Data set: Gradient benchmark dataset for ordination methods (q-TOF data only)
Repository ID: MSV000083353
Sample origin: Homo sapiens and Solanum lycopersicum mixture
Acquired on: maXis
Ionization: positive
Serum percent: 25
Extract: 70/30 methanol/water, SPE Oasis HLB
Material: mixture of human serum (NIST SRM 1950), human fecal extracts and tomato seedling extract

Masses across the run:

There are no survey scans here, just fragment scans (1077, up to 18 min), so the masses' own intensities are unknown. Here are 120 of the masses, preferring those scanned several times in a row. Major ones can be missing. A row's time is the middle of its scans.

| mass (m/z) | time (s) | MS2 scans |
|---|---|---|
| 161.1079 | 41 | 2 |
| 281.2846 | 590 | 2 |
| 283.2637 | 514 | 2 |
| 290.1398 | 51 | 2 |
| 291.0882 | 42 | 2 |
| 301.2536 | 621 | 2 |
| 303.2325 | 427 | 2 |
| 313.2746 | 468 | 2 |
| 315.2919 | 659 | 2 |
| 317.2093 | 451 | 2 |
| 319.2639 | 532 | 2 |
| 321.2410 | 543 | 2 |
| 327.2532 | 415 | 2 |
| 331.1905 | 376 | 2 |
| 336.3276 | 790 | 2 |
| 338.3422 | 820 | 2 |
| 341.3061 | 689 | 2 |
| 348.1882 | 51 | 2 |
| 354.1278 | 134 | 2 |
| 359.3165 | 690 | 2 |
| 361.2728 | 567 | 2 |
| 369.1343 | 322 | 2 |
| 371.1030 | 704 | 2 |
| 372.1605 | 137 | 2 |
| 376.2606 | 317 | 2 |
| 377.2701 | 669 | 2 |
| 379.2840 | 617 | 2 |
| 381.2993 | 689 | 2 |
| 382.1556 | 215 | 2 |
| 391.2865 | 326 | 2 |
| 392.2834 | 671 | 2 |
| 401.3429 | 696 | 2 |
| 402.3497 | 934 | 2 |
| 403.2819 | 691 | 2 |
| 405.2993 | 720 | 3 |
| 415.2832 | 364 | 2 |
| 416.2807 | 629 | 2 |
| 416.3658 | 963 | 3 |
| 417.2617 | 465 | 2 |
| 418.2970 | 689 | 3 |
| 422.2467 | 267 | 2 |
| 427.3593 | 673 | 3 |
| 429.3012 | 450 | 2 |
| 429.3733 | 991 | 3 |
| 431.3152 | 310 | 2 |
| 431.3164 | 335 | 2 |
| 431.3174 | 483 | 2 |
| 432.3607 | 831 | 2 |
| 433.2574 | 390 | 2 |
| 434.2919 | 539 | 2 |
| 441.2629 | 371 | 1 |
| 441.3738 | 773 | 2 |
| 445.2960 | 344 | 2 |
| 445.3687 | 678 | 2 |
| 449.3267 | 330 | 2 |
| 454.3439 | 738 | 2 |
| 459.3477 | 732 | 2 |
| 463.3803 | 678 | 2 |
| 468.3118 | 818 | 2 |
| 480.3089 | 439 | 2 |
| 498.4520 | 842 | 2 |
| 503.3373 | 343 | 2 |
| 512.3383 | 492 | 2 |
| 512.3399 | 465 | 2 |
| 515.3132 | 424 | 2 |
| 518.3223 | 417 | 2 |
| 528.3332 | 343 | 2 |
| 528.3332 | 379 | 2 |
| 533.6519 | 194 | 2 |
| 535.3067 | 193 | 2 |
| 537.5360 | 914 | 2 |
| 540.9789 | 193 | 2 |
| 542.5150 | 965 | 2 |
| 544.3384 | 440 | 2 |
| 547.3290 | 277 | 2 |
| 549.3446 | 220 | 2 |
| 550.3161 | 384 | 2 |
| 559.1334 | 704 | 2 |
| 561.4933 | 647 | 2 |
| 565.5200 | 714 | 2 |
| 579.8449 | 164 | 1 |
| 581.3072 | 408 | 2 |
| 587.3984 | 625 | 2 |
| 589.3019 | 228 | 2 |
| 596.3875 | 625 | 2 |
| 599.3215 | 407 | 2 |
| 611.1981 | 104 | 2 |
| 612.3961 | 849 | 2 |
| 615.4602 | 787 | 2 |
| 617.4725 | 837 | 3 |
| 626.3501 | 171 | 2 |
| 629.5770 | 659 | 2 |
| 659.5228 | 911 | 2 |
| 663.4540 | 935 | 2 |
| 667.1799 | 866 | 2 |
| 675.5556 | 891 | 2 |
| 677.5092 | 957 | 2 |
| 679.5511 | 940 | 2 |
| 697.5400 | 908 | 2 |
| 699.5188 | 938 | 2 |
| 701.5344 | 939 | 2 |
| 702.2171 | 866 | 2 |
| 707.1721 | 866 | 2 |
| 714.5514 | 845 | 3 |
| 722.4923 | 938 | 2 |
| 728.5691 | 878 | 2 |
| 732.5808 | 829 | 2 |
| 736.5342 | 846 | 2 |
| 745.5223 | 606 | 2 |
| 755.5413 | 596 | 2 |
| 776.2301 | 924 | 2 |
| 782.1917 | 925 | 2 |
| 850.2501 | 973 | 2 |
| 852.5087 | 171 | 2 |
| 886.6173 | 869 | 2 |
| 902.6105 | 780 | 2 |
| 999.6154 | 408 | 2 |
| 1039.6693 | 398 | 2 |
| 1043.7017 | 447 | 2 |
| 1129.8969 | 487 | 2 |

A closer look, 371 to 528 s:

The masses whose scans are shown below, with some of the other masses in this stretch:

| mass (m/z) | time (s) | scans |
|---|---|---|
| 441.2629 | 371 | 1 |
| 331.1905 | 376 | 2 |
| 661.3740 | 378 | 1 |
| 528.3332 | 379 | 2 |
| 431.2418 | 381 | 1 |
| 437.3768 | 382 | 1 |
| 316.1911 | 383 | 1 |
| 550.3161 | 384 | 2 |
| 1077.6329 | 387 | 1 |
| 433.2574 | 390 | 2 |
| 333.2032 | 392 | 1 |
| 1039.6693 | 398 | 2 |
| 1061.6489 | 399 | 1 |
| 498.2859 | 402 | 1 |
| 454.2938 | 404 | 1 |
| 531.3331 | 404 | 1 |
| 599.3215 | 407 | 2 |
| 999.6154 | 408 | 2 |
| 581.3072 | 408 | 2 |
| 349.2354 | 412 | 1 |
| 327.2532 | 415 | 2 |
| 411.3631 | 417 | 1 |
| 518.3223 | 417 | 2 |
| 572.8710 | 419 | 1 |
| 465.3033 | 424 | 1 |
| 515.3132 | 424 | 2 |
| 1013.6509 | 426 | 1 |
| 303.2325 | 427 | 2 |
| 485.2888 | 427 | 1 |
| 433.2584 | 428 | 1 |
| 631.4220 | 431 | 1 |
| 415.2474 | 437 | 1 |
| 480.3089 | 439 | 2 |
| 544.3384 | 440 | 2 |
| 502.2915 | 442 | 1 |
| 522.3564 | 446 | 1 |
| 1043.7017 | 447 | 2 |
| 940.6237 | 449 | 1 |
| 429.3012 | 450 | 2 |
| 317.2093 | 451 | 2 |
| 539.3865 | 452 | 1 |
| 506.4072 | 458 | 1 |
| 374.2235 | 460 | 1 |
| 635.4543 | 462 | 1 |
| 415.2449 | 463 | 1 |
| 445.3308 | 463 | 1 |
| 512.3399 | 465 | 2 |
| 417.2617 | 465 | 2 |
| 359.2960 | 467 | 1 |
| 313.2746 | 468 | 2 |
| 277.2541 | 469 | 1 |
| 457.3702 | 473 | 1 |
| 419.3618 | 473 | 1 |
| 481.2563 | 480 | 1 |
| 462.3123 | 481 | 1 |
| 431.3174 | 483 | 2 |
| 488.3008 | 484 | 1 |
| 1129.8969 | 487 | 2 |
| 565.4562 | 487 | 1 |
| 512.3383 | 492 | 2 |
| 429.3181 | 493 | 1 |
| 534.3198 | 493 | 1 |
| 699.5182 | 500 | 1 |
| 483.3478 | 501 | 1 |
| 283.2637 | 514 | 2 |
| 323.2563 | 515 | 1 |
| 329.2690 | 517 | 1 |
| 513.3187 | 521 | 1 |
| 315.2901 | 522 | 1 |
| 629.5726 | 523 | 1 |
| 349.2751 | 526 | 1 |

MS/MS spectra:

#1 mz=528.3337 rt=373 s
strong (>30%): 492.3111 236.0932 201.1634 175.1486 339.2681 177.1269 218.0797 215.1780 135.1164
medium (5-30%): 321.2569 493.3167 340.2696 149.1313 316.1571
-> Tentatively CC(CCC(=O)Nc1ccc(O)c(C(=O)O)c1)C1CCC2C3C(O)CC4CC(O)CCC4(C)C3CCC12C or a related isomer (C31H45NO6, [M+H]+). Class: Steroids and steroid derivatives.
Peak formulas, by exact mass:
492.3111 C31H42NO4+ loss of 2 H2O
339.2681 C24H35O+
321.2569 C24H33+
236.0932 C12H14NO4+
218.0797 C12H12NO3+
215.1780 C16H23+
201.1634 C15H21+
177.1269 C12H17O+
175.1486 C13H19+
149.1313 C11H17+
135.1164 C10H15+
Candidates for C31H45NO6 [M+H]+, with the chance of each:
CC(CCC(=O)Nc1ccc(O)c(C(=O)O)c1)C1CCC2C3C(O)CC4CC(O)CCC4(C)C3CCC12C, p=21%
not listed, p=79%

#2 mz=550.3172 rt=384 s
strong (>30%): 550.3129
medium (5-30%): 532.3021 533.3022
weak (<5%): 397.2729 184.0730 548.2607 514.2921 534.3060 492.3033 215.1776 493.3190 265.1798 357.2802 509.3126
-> Likely formula C31H45NO6 ([M+Na]+, ion C31H45NNaO6+). Class: Steroids and steroid derivatives. This scan alone may not settle the call.
Peak formulas, by exact mass:
550.3129 precursor
532.3021 C31H43NNaO5+ loss of H2O
357.2802 C24H37O2+
265.1798 C16H25O3+
Candidates for C31H45NO6 [M+Na]+, with the chance of each:
CC(CCC(=O)Nc1ccc(O)c(C(=O)O)c1)C1CCC2C3CCC4CC(O)CCC4(C)C3CC(O)C12C (in silico), p=13%
CC(CCC(=O)Nc1ccc(O)c(C(=O)O)c1)C1CCC2C3C(O)CC4CC(O)CCC4(C)C3CCC12C, p=4%
not listed, p=83%

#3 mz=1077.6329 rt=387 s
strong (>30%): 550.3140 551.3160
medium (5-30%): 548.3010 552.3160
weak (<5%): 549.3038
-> Ion formula probably C62H90N2NaO12+. Much of the strong signal is not assigned to this ion.

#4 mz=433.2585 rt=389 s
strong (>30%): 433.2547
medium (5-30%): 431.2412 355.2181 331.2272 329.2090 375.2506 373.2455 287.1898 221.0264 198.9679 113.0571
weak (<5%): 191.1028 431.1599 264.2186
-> Ion formula probably C23H38NaO6+. This scan alone may not settle the call.

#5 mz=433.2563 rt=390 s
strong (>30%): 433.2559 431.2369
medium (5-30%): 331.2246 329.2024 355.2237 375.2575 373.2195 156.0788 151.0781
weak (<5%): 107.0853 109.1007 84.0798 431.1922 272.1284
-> Small ions: 109.1007 C8H13+, 107.0853 C8H11+, 84.0798 C5H10N+.

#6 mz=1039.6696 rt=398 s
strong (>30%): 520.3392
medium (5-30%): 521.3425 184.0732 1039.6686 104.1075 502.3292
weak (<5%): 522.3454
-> Ion formula probably C52H101N2O14P2+. Much of the strong signal is not assigned to this ion.

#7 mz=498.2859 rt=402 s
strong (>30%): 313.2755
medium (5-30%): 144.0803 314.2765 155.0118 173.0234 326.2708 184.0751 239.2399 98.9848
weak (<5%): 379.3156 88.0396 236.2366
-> Likely the lipid LPS 16:0 (C22H44NO9P, [M+H]+).
Peak formulas, by exact mass:
326.2708 C19H36NO3+
313.2755 C19H37O3+
184.0751 C12H10NO+
144.0803 C10H10N+
98.9848 H4O4P+

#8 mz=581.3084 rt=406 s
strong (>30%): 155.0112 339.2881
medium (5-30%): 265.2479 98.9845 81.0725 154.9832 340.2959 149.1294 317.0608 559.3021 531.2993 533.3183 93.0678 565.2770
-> Likely formula C27H51O12P ([M+H-H2O]+, ion C27H50O11P+). Class: Glycerophospholipids. This scan alone may not settle the call.
Peak formulas, by exact mass:
565.2770 C26H46O11P+ loss of CH4
339.2881 C21H39O3+
155.0112 C3H8O5P+
98.9845 H4O4P+

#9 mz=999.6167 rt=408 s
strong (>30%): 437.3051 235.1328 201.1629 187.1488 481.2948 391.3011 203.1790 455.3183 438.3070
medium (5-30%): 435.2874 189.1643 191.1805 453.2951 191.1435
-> No confident match or formula.

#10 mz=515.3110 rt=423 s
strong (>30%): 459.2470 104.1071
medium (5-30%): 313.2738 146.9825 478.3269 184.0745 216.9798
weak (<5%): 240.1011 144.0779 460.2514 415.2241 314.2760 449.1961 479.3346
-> Precursor loses C4H8 to 459.2470. Small ions: 104.1071 C5H14NO+. Often a marker: 104.1071 (choline); isomers are possible.

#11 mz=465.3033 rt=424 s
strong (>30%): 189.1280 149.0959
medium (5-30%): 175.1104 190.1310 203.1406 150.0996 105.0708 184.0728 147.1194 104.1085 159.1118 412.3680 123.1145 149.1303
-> Small ions: 105.0708 C8H9+.

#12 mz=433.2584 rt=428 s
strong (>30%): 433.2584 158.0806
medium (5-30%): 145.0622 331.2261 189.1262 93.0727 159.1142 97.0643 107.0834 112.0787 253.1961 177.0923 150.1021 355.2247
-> Ion formula probably C25H37O6+.

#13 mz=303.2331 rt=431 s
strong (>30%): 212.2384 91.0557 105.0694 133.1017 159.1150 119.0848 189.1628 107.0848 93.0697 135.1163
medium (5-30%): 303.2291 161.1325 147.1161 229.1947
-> Ion formula C20H31O2+; adduct and structure open.
Peak formulas, by exact mass:
303.2291 precursor
229.1947 C17H25+ loss of C3H6O2
189.1628 C14H21+
161.1325 C12H17+
147.1161 C11H15+
135.1163 C10H15+
133.1017 C10H13+
119.0848 C9H11+
107.0848 C8H11+
105.0694 C8H9+
93.0697 C7H9+

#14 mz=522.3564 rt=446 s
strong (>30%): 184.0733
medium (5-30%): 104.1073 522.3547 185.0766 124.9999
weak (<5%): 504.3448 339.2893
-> LPC 18:1, C26H52NO7P, [M+H]+; lysophosphatidylcholine by its class-specific fragments.
Peak formulas, by exact mass:
522.3547 precursor
504.3448 C26H51NO6P+ loss of H2O
184.0733 C5H15NO4P+
124.9999 C2H6O4P+
104.1073 C5H14NO+

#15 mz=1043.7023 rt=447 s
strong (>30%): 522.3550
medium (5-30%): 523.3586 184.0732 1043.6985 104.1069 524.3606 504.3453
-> Appears at about the same time as scan 14, and together they fit one molecule, C26H52NO7P, as [M+H]+ there and [2M+H]+ here. That would make the ion C52H105N2O14P2+.

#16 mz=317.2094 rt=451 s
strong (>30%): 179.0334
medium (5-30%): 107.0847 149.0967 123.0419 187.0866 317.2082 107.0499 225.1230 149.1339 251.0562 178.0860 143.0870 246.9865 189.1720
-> Ion formula probably C15H29N2O5+. This spectrum alone may not be enough to confirm it. Much of the strong signal is not assigned to this ion.

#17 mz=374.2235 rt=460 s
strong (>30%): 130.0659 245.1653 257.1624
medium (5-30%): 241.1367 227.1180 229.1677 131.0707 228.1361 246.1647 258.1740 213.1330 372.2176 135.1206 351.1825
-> Small ions: 130.0659 C9H8N+. Often a marker: 130.0659 (indole methylene); isomers are possible.

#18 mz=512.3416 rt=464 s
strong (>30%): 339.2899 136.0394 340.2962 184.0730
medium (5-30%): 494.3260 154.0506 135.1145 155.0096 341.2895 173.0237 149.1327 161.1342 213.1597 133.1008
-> Small ions: 149.1327 C11H17+, 133.1008 C10H13+.

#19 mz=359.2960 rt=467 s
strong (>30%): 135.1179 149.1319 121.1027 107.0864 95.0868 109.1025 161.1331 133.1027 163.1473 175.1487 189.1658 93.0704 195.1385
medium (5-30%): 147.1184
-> [M+H-H2O]+ of C24H40O3; best candidate, uncertain: Lithocholic acid, CC(CCC(=O)O)C1CCC2C3CCC4CC(O)CCC4(C)C3CCC12C. Class: Steroids and steroid derivatives.
Peak formulas, by exact mass:
195.1385 C12H19O2+
175.1487 C13H19+
163.1473 C12H19+
161.1331 C12H17+
149.1319 C11H17+
135.1179 C10H15+
107.0864 C8H11+
93.0704 C7H9+
Candidates for C24H40O3 [M+H-H2O]+, with the chance of each:
Lithocholic acid, CC(CCC(=O)O)C1CCC2C3CCC4CC(O)CCC4(C)C3CCC12C, p=59%
CC(CCC(=O)O)C1CCC2C3CCC4CCCC(O)C4(C)C3CCC12C, p=4%
7alpha-Hydroxy-5beta-cholan-24-oic Acid, CC(CCC(=O)O)C1CCC2C3C(O)CC4CCCCC4(C)C3CCC12C, p=3%
not listed, p=34%

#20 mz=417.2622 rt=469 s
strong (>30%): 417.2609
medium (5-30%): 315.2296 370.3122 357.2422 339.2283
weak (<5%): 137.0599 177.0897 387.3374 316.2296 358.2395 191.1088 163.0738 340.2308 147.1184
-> Ion formula probably C23H38NaO5+.
Peak formulas, by exact mass:
417.2609 precursor
339.2283 C21H32NaO2+ loss of C2H6O3
163.0738 C8H12NaO2+
137.0599 C8H9O2+

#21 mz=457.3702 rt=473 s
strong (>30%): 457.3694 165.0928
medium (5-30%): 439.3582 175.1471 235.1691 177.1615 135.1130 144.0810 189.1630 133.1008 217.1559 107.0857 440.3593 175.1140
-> Ion formula C30H49O3+; adduct and structure open.

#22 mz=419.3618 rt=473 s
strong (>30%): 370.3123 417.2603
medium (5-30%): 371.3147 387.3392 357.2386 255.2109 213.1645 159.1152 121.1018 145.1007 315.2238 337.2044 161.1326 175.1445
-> Small ions: 161.1326 C12H17+, 145.1007 C11H13+, 121.1018 C9H13+.

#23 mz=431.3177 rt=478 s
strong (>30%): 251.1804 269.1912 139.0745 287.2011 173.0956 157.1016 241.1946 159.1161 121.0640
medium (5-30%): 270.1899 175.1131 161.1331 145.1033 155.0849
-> Ion formula C27H43O4+; adduct and structure open.
Peak formulas, by exact mass:
287.2011 C19H27O2+
269.1912 C19H25O+
241.1946 C18H25+
175.1131 C12H15O+
173.0956 C12H13O+
161.1331 C12H17+
159.1161 C12H15+
157.1016 C12H13+
155.0849 C12H11+
139.0745 C8H11O2+
121.0640 C8H9O+

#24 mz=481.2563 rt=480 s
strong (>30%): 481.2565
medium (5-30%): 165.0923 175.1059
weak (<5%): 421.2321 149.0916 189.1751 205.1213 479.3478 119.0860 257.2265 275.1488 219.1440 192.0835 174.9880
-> Precursor loses C2H4O2 to 421.2321. Small ions: 149.0916 C5H13N2O3+, 119.0860 C9H11+.

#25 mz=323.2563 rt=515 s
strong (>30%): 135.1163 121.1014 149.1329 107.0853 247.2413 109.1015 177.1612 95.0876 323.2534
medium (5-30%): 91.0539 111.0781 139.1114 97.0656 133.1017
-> Ion formula probably C18H36NaO3+.
Peak formulas, by exact mass:
323.2534 precursor
149.1329 C11H17+
139.1114 C9H15O+
135.1163 C10H15+
133.1017 C10H13+
121.1014 C9H13+
111.0781 C5H12NaO+
109.1015 C8H13+
107.0853 C8H11+
97.0656 C6H9O+
91.0539 C7H7+
Candidates for C18H36O3 [M+Na]+, with the chance of each:
18-hydroxyoctadecanoic acid, O=C(O)CCCCCCCCCCCCCCCCCO, p=24%
10(S)-Hydroxyoctadecanoic acid, CCCCCCCCC(O)CCCCCCCCC(=O)O, p=11%
9-hydroxy-octadecanoate, CCCCCCCCCC(O)CCCCCCCC(=O)O, p=4%
11-Hydroxystearic acid, CCCCCCCC(O)CCCCCCCCCC(=O)O, p=4%
not listed, p=57%

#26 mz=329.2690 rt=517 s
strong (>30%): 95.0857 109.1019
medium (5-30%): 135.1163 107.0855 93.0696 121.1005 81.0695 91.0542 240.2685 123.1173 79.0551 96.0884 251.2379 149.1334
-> Tentatively 1,2-dihydroxyheptadec-16-en-4-yl acetate, C=CCCCCCCCCCCCC(CC(O)CO)OC(C)=O or a related isomer (C19H36O4, [M+H]+). Class: Fatty Acyls.
Peak formulas, by exact mass:
251.2379 C17H31O+ loss of C2H6O3
149.1334 C11H17+
135.1163 C10H15+
123.1173 C9H15+
121.1005 C9H13+
109.1019 C8H13+
107.0855 C8H11+
95.0857 C7H11+
93.0696 C7H9+
91.0542 C7H7+
81.0695 C6H9+
79.0551 C6H7+

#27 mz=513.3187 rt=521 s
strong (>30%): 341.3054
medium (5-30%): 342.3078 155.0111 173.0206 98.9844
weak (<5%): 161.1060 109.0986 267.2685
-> Likely the lipid LPG 18:0 (C24H49O9P, [M+H]+).
Peak formulas, by exact mass:
341.3054 C21H41O3+
173.0206 C3H10O6P+
155.0111 C3H8O5P+
98.9844 H4O4P+

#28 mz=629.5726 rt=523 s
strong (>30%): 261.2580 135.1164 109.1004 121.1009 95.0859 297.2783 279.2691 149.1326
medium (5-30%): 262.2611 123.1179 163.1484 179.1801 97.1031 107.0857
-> Candidate ion formulas, none certain: C38H77O6+, score 0.76. If right, neutral C38H76O6, [M+H]+. If C38H77O6+: assigned ions: 297.2783 C19H37O2+, 279.2691 C19H35O+, 261.2580 C19H33+, 179.1801 C13H23+, 163.1484 C12H19+, 149.1326 C11H17+, 135.1164 C10H15+, 123.1179 C9H15+, 121.1009 C9H13+, 109.1004 C8H13+, 107.0857 C8H11+, 95.0859 C7H11+.

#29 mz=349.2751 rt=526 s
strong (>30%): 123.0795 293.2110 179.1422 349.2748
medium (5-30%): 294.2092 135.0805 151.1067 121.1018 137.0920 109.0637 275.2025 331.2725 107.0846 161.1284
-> Likely formula C22H36O3 ([M+H]+, ion C22H37O3+).
Peak formulas, by exact mass:
349.2748 precursor
293.2110 C18H29O3+ loss of C4H8
275.2025 C18H27O2+ loss of C4H10O
179.1422 C12H19O+
135.0805 C9H11O+
123.0795 C8H11O+
121.1018 C9H13+
109.0637 C7H9O+
107.0846 C8H11+
Candidates for C22H36O3 [M+H]+, with the chance of each:
CCCC=Cc1oc(CCCCCCCCCCC(=O)O)c(C)c1C, p=41%
not listed, p=59%

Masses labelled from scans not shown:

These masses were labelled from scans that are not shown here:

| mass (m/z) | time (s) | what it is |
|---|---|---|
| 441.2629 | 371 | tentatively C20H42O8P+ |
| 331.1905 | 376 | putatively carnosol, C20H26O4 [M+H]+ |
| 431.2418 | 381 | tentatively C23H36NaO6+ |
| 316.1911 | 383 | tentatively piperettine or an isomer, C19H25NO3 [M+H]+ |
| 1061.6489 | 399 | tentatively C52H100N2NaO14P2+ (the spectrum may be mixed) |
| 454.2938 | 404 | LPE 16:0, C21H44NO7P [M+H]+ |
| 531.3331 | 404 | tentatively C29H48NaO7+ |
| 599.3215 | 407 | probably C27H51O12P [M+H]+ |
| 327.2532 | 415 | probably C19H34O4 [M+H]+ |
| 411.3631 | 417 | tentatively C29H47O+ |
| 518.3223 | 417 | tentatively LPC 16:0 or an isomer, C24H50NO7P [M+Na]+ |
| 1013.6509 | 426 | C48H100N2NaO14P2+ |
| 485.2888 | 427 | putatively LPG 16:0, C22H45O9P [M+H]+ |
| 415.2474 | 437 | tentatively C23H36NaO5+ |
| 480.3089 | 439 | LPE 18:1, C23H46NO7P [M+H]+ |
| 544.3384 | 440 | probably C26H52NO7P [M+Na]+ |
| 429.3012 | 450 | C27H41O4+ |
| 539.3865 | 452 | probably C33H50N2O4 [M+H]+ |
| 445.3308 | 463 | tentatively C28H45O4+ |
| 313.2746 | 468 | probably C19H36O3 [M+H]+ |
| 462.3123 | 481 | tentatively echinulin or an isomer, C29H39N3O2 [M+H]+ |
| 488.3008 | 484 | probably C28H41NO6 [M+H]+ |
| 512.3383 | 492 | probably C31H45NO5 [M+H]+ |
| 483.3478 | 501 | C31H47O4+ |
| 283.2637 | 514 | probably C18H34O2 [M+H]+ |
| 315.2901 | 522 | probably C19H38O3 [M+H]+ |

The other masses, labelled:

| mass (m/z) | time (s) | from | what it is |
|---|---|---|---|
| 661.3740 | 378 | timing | probably [2M+H]+ of the molecule that gives 331.1905 (putatively carnosol) |
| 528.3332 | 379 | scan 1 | tentatively CC(CCC(=O)Nc1ccc(O)c(C(=O)O)c1)C1CCC2C3C(O)CC4CC(O)CCC4(C)C3CCC12C or an isomer, C31H45NO6 [M+H]+ |
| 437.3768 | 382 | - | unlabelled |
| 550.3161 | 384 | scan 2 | probably C31H45NO6 [M+Na]+ |
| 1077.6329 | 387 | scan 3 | tentatively C62H90N2NaO12+ (the spectrum may be mixed) |
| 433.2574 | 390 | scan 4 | tentatively C23H38NaO6+ |
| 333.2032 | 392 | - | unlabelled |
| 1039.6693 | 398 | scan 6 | tentatively C52H101N2O14P2+ (the spectrum may be mixed) |
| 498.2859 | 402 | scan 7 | likely LPS 16:0, C22H44NO9P [M+H]+ |
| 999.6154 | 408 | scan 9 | unlabelled |
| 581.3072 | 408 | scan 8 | probably C27H51O12P [M+H-H2O]+ |
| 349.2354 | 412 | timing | probably [M+Na]+ of the molecule that gives 327.2532 (C19H34O4) |
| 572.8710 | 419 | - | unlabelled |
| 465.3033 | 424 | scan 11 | unlabelled |
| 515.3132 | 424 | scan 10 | unlabelled |
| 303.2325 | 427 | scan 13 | C20H31O2+ |
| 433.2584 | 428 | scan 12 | tentatively C25H37O6+ |
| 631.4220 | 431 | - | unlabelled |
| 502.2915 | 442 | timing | probably [M+Na]+ of the molecule that gives 480.3089 (LPE 18:1) |
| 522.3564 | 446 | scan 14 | LPC 18:1, C26H52NO7P [M+H]+ |
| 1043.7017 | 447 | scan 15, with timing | probably [2M+H]+ of the molecule that gives 522.3564 (LPC 18:1) |
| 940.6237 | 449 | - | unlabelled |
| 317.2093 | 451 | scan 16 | tentatively C15H29N2O5+ (the spectrum may be mixed) |
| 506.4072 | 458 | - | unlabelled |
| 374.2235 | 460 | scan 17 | unlabelled |
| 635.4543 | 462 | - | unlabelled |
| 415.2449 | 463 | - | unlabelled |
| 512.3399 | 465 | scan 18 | unlabelled |
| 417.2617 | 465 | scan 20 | tentatively C23H38NaO5+ |
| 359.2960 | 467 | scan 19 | tentatively Lithocholic acid, C24H40O3 [M+H-H2O]+ |
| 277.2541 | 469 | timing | probably [M+H-2H2O]+ of the molecule that gives 313.2746 (C19H36O3) |
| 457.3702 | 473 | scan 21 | probably C30H49O3+ |
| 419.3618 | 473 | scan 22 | unlabelled |
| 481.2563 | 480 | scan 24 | unlabelled |
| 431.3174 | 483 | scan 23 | C27H43O4+ |
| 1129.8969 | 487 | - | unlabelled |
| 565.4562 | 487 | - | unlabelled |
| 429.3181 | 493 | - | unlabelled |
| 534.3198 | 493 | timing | probably [M+Na]+ of the molecule that gives 512.3383 (C31H45NO5) |
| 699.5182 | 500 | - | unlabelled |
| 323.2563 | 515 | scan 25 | tentatively C18H36NaO3+ |
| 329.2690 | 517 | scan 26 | tentatively 1,2-dihydroxyheptadec-16-en-4-yl acetate or an isomer, C19H36O4 [M+H]+ |
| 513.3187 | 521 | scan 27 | likely LPG 18:0, C24H49O9P [M+H]+ |
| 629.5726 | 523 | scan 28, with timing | probably [2M+H]+ of the molecule that gives 315.2901 (C19H38O3) |
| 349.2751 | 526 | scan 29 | probably C22H36O3 [M+H]+ |

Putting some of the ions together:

- At 376 s, 2 masses probably come from one molecule, putatively carnosol (C20H26O4): 331.1905 [M+H]+ and 661.3740 [2M+H]+.
- At 415 s, 2 masses probably come from one molecule, C19H34O4: 327.2532 [M+H]+ and 349.2354 [M+Na]+.
- At 439 s, 2 masses probably come from one molecule, LPE 18:1 (C23H46NO7P): 480.3089 [M+H]+ and 502.2915 [M+Na]+.
- At 446 s, 2 masses probably come from one molecule, LPC 18:1 (C26H52NO7P): 522.3564 [M+H]+ and 1043.7017 [2M+H]+.
- At 468 s, 2 masses probably come from one molecule, C19H36O3: 313.2746 [M+H]+ and 277.2541 [M+H-2H2O]+.
- At 492 s, 2 masses probably come from one molecule, C31H45NO5: 512.3383 [M+H]+ and 534.3198 [M+Na]+.
- At 522 s, 2 masses probably come from one molecule, C19H38O3: 315.2901 [M+H]+ and 629.5726 [2M+H]+.